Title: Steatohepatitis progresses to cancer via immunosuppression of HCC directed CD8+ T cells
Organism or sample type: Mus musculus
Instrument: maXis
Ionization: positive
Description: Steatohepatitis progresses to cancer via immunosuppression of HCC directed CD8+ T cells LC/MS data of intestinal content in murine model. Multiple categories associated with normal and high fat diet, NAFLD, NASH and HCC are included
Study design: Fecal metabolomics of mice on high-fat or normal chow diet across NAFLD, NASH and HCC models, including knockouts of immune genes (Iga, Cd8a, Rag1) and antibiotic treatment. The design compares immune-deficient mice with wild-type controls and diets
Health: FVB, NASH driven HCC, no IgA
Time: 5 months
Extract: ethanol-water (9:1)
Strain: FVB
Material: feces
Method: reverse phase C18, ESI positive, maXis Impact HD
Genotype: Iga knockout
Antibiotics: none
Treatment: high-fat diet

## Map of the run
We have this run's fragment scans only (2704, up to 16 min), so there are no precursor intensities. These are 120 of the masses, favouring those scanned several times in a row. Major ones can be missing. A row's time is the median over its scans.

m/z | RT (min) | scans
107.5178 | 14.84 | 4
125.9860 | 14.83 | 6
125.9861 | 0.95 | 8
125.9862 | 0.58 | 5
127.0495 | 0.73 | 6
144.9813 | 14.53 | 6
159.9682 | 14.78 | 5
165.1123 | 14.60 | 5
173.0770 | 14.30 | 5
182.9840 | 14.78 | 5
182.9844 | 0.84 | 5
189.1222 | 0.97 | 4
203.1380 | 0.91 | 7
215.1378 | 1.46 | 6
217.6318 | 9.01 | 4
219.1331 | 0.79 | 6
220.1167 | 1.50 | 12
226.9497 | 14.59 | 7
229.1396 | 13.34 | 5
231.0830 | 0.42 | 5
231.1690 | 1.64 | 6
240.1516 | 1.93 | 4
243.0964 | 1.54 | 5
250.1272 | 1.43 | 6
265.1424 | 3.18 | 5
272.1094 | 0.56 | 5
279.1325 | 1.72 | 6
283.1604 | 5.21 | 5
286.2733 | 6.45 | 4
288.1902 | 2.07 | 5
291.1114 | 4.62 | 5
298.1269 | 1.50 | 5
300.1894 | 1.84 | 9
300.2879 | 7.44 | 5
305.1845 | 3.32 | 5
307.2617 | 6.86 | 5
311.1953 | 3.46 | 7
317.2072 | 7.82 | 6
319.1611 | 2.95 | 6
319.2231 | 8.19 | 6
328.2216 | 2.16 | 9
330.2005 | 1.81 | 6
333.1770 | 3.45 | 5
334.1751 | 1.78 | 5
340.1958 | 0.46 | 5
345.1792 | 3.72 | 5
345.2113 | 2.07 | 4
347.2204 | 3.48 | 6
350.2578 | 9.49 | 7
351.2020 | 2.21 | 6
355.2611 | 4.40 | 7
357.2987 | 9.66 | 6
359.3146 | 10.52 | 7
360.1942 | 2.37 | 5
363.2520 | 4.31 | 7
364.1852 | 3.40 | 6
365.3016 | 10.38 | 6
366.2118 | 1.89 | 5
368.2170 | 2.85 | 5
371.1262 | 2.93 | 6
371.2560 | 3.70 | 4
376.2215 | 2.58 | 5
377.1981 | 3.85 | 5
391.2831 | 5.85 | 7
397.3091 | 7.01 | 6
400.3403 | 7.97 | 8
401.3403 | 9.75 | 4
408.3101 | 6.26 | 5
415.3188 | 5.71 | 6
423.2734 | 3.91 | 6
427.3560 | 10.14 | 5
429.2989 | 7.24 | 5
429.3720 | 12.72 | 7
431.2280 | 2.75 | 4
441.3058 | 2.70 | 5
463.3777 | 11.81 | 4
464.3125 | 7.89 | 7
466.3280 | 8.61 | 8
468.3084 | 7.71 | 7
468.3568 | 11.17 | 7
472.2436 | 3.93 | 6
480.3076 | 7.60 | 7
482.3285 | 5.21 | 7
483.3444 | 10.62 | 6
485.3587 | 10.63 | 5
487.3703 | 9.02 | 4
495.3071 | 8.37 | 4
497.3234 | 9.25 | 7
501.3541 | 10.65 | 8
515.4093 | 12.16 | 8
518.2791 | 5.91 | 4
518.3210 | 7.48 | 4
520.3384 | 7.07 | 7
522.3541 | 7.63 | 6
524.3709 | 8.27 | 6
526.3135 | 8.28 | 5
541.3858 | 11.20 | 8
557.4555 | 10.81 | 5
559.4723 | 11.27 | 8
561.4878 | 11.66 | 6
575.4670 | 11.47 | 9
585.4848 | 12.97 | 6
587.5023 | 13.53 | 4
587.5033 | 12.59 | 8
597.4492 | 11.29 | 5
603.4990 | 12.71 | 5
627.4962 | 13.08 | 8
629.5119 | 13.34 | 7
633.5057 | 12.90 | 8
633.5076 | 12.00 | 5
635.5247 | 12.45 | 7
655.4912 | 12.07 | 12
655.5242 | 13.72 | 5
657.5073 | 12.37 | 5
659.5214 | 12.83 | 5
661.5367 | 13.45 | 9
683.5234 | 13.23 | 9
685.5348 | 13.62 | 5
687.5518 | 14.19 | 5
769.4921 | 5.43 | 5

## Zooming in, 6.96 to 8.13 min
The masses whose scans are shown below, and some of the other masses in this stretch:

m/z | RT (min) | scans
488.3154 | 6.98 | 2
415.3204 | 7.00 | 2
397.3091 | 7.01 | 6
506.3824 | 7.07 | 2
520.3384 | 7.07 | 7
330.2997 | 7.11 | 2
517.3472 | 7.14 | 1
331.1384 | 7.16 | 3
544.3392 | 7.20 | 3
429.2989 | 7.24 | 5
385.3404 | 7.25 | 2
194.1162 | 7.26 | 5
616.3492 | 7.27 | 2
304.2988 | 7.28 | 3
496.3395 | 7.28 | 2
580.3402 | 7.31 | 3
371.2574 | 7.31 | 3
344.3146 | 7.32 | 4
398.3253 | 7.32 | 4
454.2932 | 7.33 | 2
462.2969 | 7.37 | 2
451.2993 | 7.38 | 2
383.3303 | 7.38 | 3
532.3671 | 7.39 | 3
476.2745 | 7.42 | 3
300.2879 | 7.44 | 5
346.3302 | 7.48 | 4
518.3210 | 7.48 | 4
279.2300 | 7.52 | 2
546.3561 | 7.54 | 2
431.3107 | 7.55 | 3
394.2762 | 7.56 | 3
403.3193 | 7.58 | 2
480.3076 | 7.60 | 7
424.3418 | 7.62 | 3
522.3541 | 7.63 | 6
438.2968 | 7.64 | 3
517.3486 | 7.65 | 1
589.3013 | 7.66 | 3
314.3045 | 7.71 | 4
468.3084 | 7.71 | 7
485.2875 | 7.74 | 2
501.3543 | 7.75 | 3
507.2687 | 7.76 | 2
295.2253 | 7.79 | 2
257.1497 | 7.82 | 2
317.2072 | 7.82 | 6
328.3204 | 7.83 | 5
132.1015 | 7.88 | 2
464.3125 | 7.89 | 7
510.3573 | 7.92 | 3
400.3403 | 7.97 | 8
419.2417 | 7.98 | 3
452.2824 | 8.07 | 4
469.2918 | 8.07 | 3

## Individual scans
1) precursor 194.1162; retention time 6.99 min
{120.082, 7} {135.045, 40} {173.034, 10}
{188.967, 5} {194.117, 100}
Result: Ion formula probably C11H16NO2+. Confidence 0.89.
Peak assignments: m/z 135.045 C8H7O2+ loss of C3H9N | m/z 194.117 precursor

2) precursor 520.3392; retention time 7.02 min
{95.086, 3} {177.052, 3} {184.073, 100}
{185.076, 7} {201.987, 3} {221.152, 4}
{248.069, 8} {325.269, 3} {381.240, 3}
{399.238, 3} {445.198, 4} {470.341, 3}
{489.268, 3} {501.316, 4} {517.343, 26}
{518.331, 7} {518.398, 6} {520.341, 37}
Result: Tentatively the lipid LPC 18:2 (C26H50NO7P, [M+H]+). Confidence 0.58.
Peak assignments: m/z 184.073 C5H15NO4P+ | m/z 520.341 precursor

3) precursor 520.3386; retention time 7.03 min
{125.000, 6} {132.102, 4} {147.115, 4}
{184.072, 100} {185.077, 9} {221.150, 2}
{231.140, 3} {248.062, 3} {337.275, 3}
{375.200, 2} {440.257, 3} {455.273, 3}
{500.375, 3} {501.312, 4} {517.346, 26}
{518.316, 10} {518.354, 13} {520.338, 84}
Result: Ion C26H51NO7P+, likely [M+H]+ of C26H50NO7P; structure open. Confidence 0.86.
Peak assignments: m/z 125.000 C2H6O4P+ | m/z 132.102 C6H14NO2+ | m/z 184.072 C5H15NO4P+ | m/z 520.338 precursor

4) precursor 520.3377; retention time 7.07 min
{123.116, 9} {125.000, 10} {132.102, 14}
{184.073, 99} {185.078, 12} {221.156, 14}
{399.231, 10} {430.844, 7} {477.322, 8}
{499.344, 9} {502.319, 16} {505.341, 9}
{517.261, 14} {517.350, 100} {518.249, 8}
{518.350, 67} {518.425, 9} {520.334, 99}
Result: Ion formula probably C26H51NO7P+.

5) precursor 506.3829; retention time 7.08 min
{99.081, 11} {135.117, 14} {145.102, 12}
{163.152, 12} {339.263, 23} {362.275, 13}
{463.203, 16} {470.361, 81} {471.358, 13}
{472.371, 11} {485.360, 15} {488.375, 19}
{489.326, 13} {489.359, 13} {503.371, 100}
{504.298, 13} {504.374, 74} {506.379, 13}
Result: Ion formula probably C30H52NO5+. Some main peaks are unassigned, so the spectrum may be mixed.

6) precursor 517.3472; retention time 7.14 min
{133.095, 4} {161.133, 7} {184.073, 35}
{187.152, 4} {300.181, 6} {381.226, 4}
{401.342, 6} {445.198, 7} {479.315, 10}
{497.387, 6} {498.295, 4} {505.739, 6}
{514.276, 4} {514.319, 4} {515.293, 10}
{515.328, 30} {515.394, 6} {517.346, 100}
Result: Low-mass fragments fit 161.133 C12H17+. Formula: undetermined. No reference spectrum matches.

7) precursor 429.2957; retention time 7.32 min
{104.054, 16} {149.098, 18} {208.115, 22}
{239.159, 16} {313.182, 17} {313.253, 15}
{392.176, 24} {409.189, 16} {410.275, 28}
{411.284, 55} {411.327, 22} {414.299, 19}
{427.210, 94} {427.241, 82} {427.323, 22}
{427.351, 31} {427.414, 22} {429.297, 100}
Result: Ion formula probably C27H41O4+. A better scan would help confirm this. Some main peaks are unassigned, so the spectrum may be mixed.

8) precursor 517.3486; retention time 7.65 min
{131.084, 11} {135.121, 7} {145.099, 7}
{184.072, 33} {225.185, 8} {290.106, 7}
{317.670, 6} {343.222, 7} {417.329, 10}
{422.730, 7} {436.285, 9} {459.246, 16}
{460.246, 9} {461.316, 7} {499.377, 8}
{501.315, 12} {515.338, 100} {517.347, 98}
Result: Formula: undetermined. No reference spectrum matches.

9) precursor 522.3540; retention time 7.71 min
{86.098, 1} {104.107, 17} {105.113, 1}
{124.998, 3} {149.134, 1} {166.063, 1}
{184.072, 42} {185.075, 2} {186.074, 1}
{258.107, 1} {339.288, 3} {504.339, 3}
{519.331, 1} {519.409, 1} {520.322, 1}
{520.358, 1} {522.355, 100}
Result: LPC 18:1, C26H52NO7P, [M+H]+; lysophosphatidylcholine by its class-specific fragments. Double-bond position and branching are not determined.
Peak assignments: m/z 104.107 C5H14NO+ | m/z 184.072 C5H15NO4P+ | m/z 339.288 C21H39O3+ loss of C5H14NO4P | m/z 522.355 precursor

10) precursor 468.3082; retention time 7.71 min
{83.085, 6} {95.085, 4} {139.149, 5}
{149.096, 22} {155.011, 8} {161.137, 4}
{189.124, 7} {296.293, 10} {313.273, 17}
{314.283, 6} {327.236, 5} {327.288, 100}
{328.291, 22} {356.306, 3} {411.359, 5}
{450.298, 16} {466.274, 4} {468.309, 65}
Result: Level 3: LPE 17:0 | C22H46NO7P | [M+H]+. The spectrum gives chain length, not branching or attachment site.
Peak assignments: m/z 83.085 C6H11+ | m/z 95.085 C7H11+ | m/z 149.096 C10H13O+ | m/z 296.293 C19H38NO+ loss of C3H9O6P | m/z 313.273 C19H37O3+ loss of C3H10NO4P | m/z 327.288 C20H39O3+ loss of C2H8NO4P | m/z 450.298 C22H45NO6P+ loss of H2O | m/z 468.309 precursor

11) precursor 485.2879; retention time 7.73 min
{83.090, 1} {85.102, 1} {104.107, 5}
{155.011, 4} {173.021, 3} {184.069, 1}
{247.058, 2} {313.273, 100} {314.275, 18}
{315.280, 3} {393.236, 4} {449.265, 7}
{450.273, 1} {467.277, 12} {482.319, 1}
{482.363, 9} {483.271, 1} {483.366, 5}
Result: [M+H]+ of C22H45O9P. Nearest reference: LPG 16:0; the fit is partial. The spectrum gives chain length, not branching or attachment site.
Peak assignments: m/z 155.011 C3H8O5P+ | m/z 173.021 C3H10O6P+ | m/z 313.273 C19H37O3+ loss of C3H9O6P | m/z 449.265 C22H42O7P+ loss of 2 H2O

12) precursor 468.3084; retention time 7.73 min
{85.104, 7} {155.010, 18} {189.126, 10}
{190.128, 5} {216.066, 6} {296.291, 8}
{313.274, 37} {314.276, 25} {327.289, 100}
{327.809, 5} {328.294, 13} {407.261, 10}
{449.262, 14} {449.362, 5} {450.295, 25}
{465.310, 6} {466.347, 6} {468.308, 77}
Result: [M+H]+ of LPE 17:0, C22H46NO7P (rule-based lipid annotation).
Peak assignments: m/z 155.010 C3H8O5P+ | m/z 189.126 C13H17O+ | m/z 313.274 C19H37O3+ loss of C3H10NO4P | m/z 327.289 C20H39O3+ loss of C2H8NO4P | m/z 450.295 C22H45NO6P+ loss of H2O | m/z 468.308 precursor

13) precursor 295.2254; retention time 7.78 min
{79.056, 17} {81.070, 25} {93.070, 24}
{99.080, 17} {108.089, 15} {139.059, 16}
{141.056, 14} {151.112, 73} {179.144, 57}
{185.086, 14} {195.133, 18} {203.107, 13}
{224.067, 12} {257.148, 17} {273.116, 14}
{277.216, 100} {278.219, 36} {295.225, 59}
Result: The ion is C18H31O3+. Confidence 1.00.
Peak assignments: m/z 81.070 C6H9+ | m/z 93.070 C7H9+ | m/z 99.080 C6H11O+ loss of C12H20O2 | m/z 151.112 C10H15O+ loss of C8H16O2 | m/z 179.144 C12H19O+ loss of C6H12O2 | m/z 277.216 C18H29O2+ loss of H2O | m/z 295.225 precursor

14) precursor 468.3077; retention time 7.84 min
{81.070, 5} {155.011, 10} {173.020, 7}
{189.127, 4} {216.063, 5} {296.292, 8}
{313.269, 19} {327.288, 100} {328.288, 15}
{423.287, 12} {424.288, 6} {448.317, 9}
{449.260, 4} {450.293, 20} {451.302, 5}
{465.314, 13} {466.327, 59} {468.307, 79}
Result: LPE 17:0, C22H46NO7P, [M+H]+; lysophosphatidylethanolamine by its class-specific fragments.
Peak assignments: m/z 81.070 C6H9+ | m/z 173.020 C3H10O6P+ | m/z 189.127 C13H17O+ | m/z 216.063 C5H15NO6P+ | m/z 296.292 C19H38NO+ loss of C3H9O6P | m/z 327.288 C20H39O3+ loss of C2H8NO4P | m/z 423.287 C21H44O6P+ loss of CH3NO | m/z 450.293 C22H45NO6P+ loss of H2O | m/z 468.307 precursor

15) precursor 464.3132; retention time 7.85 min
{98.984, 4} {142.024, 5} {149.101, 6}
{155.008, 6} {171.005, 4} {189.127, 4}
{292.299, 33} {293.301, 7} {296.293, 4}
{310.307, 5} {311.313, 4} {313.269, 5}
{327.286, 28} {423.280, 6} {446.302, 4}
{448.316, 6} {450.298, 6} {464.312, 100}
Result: Tentatively the lipid LPE O-18:2 (C23H46NO6P, [M+H]+). Confidence 0.52.
Peak assignments: m/z 98.984 H4O4P+ | m/z 171.005 C3H8O6P+ | m/z 189.127 C13H17O+ | m/z 292.299 C20H38N+ loss of C3H9O6P | m/z 296.293 C19H38NO+ loss of C4H9O5P | m/z 310.307 C20H40NO+ loss of C3H7O5P | m/z 327.286 C20H39O3+ loss of C3H8NO3P | m/z 446.302 C23H45NO5P+ loss of H2O | m/z 450.298 C22H45NO6P+ loss of CH2 | m/z 464.312 precursor

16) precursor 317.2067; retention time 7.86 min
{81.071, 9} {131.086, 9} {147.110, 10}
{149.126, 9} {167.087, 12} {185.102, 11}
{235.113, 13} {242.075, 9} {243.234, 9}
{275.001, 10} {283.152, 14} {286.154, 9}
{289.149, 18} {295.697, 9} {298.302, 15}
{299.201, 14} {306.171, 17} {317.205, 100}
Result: The ion is C18H30NaO3+. This ion alone may not settle the call.

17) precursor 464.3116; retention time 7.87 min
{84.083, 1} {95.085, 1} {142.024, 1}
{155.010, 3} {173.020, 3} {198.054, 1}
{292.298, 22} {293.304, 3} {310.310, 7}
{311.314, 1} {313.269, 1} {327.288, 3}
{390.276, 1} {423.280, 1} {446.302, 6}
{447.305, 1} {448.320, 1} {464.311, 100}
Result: Tentatively the lipid LPE O-18:2 (C23H46NO6P, [M+H]+). Confidence 0.56.
Peak assignments: m/z 95.085 C7H11+ | m/z 155.010 C3H8O5P+ | m/z 173.020 C3H10O6P+ | m/z 292.298 C20H38N+ loss of C3H9O6P | m/z 310.310 C20H40NO+ loss of C3H7O5P | m/z 327.288 C20H39O3+ loss of C3H8NO3P | m/z 390.276 C20H41NO4P+ loss of C3H6O2 | m/z 446.302 C23H45NO5P+ loss of H2O | m/z 464.311 precursor

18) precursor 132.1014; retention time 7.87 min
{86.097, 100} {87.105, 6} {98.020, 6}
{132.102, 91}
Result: Ion C6H14NO2+, likely [M+H]+ of C6H13NO2; structure open. Confidence 0.92. Likely class: Carboxylic acids and derivatives.
Peak assignments: m/z 86.097 C5H12N+ loss of CH2O2 | m/z 132.102 precursor

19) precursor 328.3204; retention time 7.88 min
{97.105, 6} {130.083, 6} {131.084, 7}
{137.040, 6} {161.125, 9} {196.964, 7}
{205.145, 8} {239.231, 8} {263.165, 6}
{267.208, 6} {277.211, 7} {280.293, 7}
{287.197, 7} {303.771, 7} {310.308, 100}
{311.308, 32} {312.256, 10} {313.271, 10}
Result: The ion is C20H42NO2+. Confidence 0.99.
Peak assignments: m/z 310.308 C20H40NO+ loss of H2O

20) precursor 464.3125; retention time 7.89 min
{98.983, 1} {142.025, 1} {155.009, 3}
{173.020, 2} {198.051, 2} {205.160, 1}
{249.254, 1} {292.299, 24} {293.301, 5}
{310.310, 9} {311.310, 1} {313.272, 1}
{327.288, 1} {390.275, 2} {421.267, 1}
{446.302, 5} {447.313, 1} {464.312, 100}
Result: Ion C23H47NO6P+, likely [M+H]+ of C23H46NO6P; structure open. Confidence 0.97. Likely class: Glycerophospholipids.
Peak assignments: m/z 155.009 C3H8O5P+ | m/z 173.020 C3H10O6P+ | m/z 198.051 C5H13NO5P+ | m/z 292.299 C20H38N+ loss of C3H9O6P | m/z 310.310 C20H40NO+ loss of C3H7O5P | m/z 327.288 C20H39O3+ loss of C3H8NO3P | m/z 390.275 C20H41NO4P+ loss of C3H6O2 | m/z 421.267 C21H42O6P+ loss of C2H5N | m/z 446.302 C23H45NO5P+ loss of H2O | m/z 464.312 precursor
Candidates for C23H46NO6P [M+H]+, with the chance of each: CCCCCC=CCC=CCCCCCCCCNCCOP(=O)(O)OCC(O)CO (in silico), p=0.14 | not listed, p=0.86

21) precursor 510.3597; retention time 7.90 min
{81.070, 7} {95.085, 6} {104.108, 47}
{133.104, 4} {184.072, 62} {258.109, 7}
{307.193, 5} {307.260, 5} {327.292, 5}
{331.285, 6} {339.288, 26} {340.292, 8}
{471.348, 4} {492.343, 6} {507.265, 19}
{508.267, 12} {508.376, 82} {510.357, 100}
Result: Low-mass fragments fit 95.085 C7H11+, 81.070 C6H9+. Formula: undetermined. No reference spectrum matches.

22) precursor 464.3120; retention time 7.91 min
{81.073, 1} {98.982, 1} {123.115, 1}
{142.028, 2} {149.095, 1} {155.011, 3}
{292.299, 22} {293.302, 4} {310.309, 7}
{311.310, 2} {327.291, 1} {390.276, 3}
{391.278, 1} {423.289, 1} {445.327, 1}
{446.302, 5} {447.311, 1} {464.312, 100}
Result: Ion C23H47NO6P+, likely [M+H]+ of C23H46NO6P; structure open. Confidence 0.96. Likely class: Glycerophospholipids.
Peak assignments: m/z 149.095 C10H13O+ | m/z 155.011 C3H8O5P+ | m/z 292.299 C20H38N+ loss of C3H9O6P | m/z 310.309 C20H40NO+ loss of C3H7O5P | m/z 390.276 C20H41NO4P+ loss of C3H6O2 | m/z 446.302 C23H45NO5P+ loss of H2O | m/z 464.312 precursor
Candidates for C23H46NO6P [M+H]+, with the chance of each: CCCCCC=CCC=CCCCCCCCCNCCOP(=O)(O)OCC(O)CO (in silico), p=0.14 | not listed, p=0.86

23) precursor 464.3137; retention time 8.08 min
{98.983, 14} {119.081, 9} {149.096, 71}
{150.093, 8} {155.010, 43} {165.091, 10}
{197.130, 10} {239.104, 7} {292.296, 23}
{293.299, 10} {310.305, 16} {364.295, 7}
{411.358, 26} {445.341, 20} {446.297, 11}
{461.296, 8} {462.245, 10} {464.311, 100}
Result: Ion formula probably C30H42NO3+.

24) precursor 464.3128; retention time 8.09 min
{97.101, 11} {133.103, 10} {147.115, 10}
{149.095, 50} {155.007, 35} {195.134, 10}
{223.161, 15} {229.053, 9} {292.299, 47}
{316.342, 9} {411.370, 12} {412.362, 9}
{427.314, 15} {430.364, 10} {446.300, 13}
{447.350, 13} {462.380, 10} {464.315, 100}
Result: Ion formula probably C23H47NO6P+. A better scan would help confirm this.

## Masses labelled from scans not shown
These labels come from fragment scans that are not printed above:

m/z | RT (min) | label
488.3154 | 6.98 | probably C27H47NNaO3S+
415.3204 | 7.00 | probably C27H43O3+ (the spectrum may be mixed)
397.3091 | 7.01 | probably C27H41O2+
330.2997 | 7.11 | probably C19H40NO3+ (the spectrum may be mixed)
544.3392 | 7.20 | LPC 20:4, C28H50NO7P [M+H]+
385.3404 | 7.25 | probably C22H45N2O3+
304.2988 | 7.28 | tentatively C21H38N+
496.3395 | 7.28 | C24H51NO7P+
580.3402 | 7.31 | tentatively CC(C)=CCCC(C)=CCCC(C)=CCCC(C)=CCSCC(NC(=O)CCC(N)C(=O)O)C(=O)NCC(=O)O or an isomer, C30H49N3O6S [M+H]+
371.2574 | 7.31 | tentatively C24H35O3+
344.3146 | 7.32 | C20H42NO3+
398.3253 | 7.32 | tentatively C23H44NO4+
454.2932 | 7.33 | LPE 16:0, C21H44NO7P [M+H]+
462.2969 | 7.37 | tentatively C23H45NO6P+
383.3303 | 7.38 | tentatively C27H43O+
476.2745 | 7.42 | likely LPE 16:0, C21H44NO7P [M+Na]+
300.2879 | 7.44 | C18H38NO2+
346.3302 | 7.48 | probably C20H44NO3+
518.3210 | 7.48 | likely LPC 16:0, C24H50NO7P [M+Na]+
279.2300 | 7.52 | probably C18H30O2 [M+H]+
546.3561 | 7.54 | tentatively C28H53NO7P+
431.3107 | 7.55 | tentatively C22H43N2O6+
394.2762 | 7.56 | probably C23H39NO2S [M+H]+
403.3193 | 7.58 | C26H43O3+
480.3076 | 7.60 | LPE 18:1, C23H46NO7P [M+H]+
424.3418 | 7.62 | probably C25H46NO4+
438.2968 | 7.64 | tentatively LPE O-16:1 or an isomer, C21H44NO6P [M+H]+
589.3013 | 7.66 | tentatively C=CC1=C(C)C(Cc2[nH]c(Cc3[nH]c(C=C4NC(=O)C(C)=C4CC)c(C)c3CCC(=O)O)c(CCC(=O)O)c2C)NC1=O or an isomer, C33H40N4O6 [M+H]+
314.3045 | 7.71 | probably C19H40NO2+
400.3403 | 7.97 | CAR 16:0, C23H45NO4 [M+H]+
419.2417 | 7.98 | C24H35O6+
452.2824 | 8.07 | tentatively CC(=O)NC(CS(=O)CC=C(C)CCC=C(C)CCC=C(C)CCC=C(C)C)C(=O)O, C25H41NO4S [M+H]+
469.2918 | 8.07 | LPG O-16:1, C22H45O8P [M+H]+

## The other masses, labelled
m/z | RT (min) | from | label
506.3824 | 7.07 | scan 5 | tentatively C30H52NO5+ (the spectrum may be mixed)
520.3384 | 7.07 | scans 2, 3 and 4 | tentatively LPC 18:2, C26H50NO7P [M+H]+
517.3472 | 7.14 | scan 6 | unlabelled
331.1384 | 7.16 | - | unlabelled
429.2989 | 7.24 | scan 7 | tentatively C27H41O4+ (the spectrum may be mixed)
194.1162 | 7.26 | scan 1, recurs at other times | tentatively C11H16NO2+ (perhaps background, or a peak's tail)
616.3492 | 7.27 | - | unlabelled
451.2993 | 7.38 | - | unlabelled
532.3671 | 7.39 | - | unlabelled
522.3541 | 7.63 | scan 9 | LPC 18:1, C26H52NO7P [M+H]+
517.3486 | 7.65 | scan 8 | unlabelled
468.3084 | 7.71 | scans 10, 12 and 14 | LPE 17:0, C22H46NO7P [M+H]+
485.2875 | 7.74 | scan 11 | tentatively LPG 16:0 or an isomer, C22H45O9P [M+H]+
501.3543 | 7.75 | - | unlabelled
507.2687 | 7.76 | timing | probably [M+Na]+ of the molecule that gives 485.2875 (tentatively LPG 16:0 or an isomer)
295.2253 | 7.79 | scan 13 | C18H31O3+
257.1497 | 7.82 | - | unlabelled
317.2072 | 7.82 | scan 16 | probably C18H30NaO3+
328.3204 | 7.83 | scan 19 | C20H42NO2+
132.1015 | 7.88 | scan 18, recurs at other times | probably C6H13NO2 [M+H]+ (perhaps background, or a peak's tail)
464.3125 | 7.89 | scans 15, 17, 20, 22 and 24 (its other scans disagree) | tentatively LPE O-18:2, C23H46NO6P [M+H]+
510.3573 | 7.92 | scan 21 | unlabelled

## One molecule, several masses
- At 7.74 min, 2 masses probably come from one molecule, tentatively LPG 16:0 or an isomer (C22H45O9P): 485.2875 [M+H]+ and 507.2687 [M+Na]+.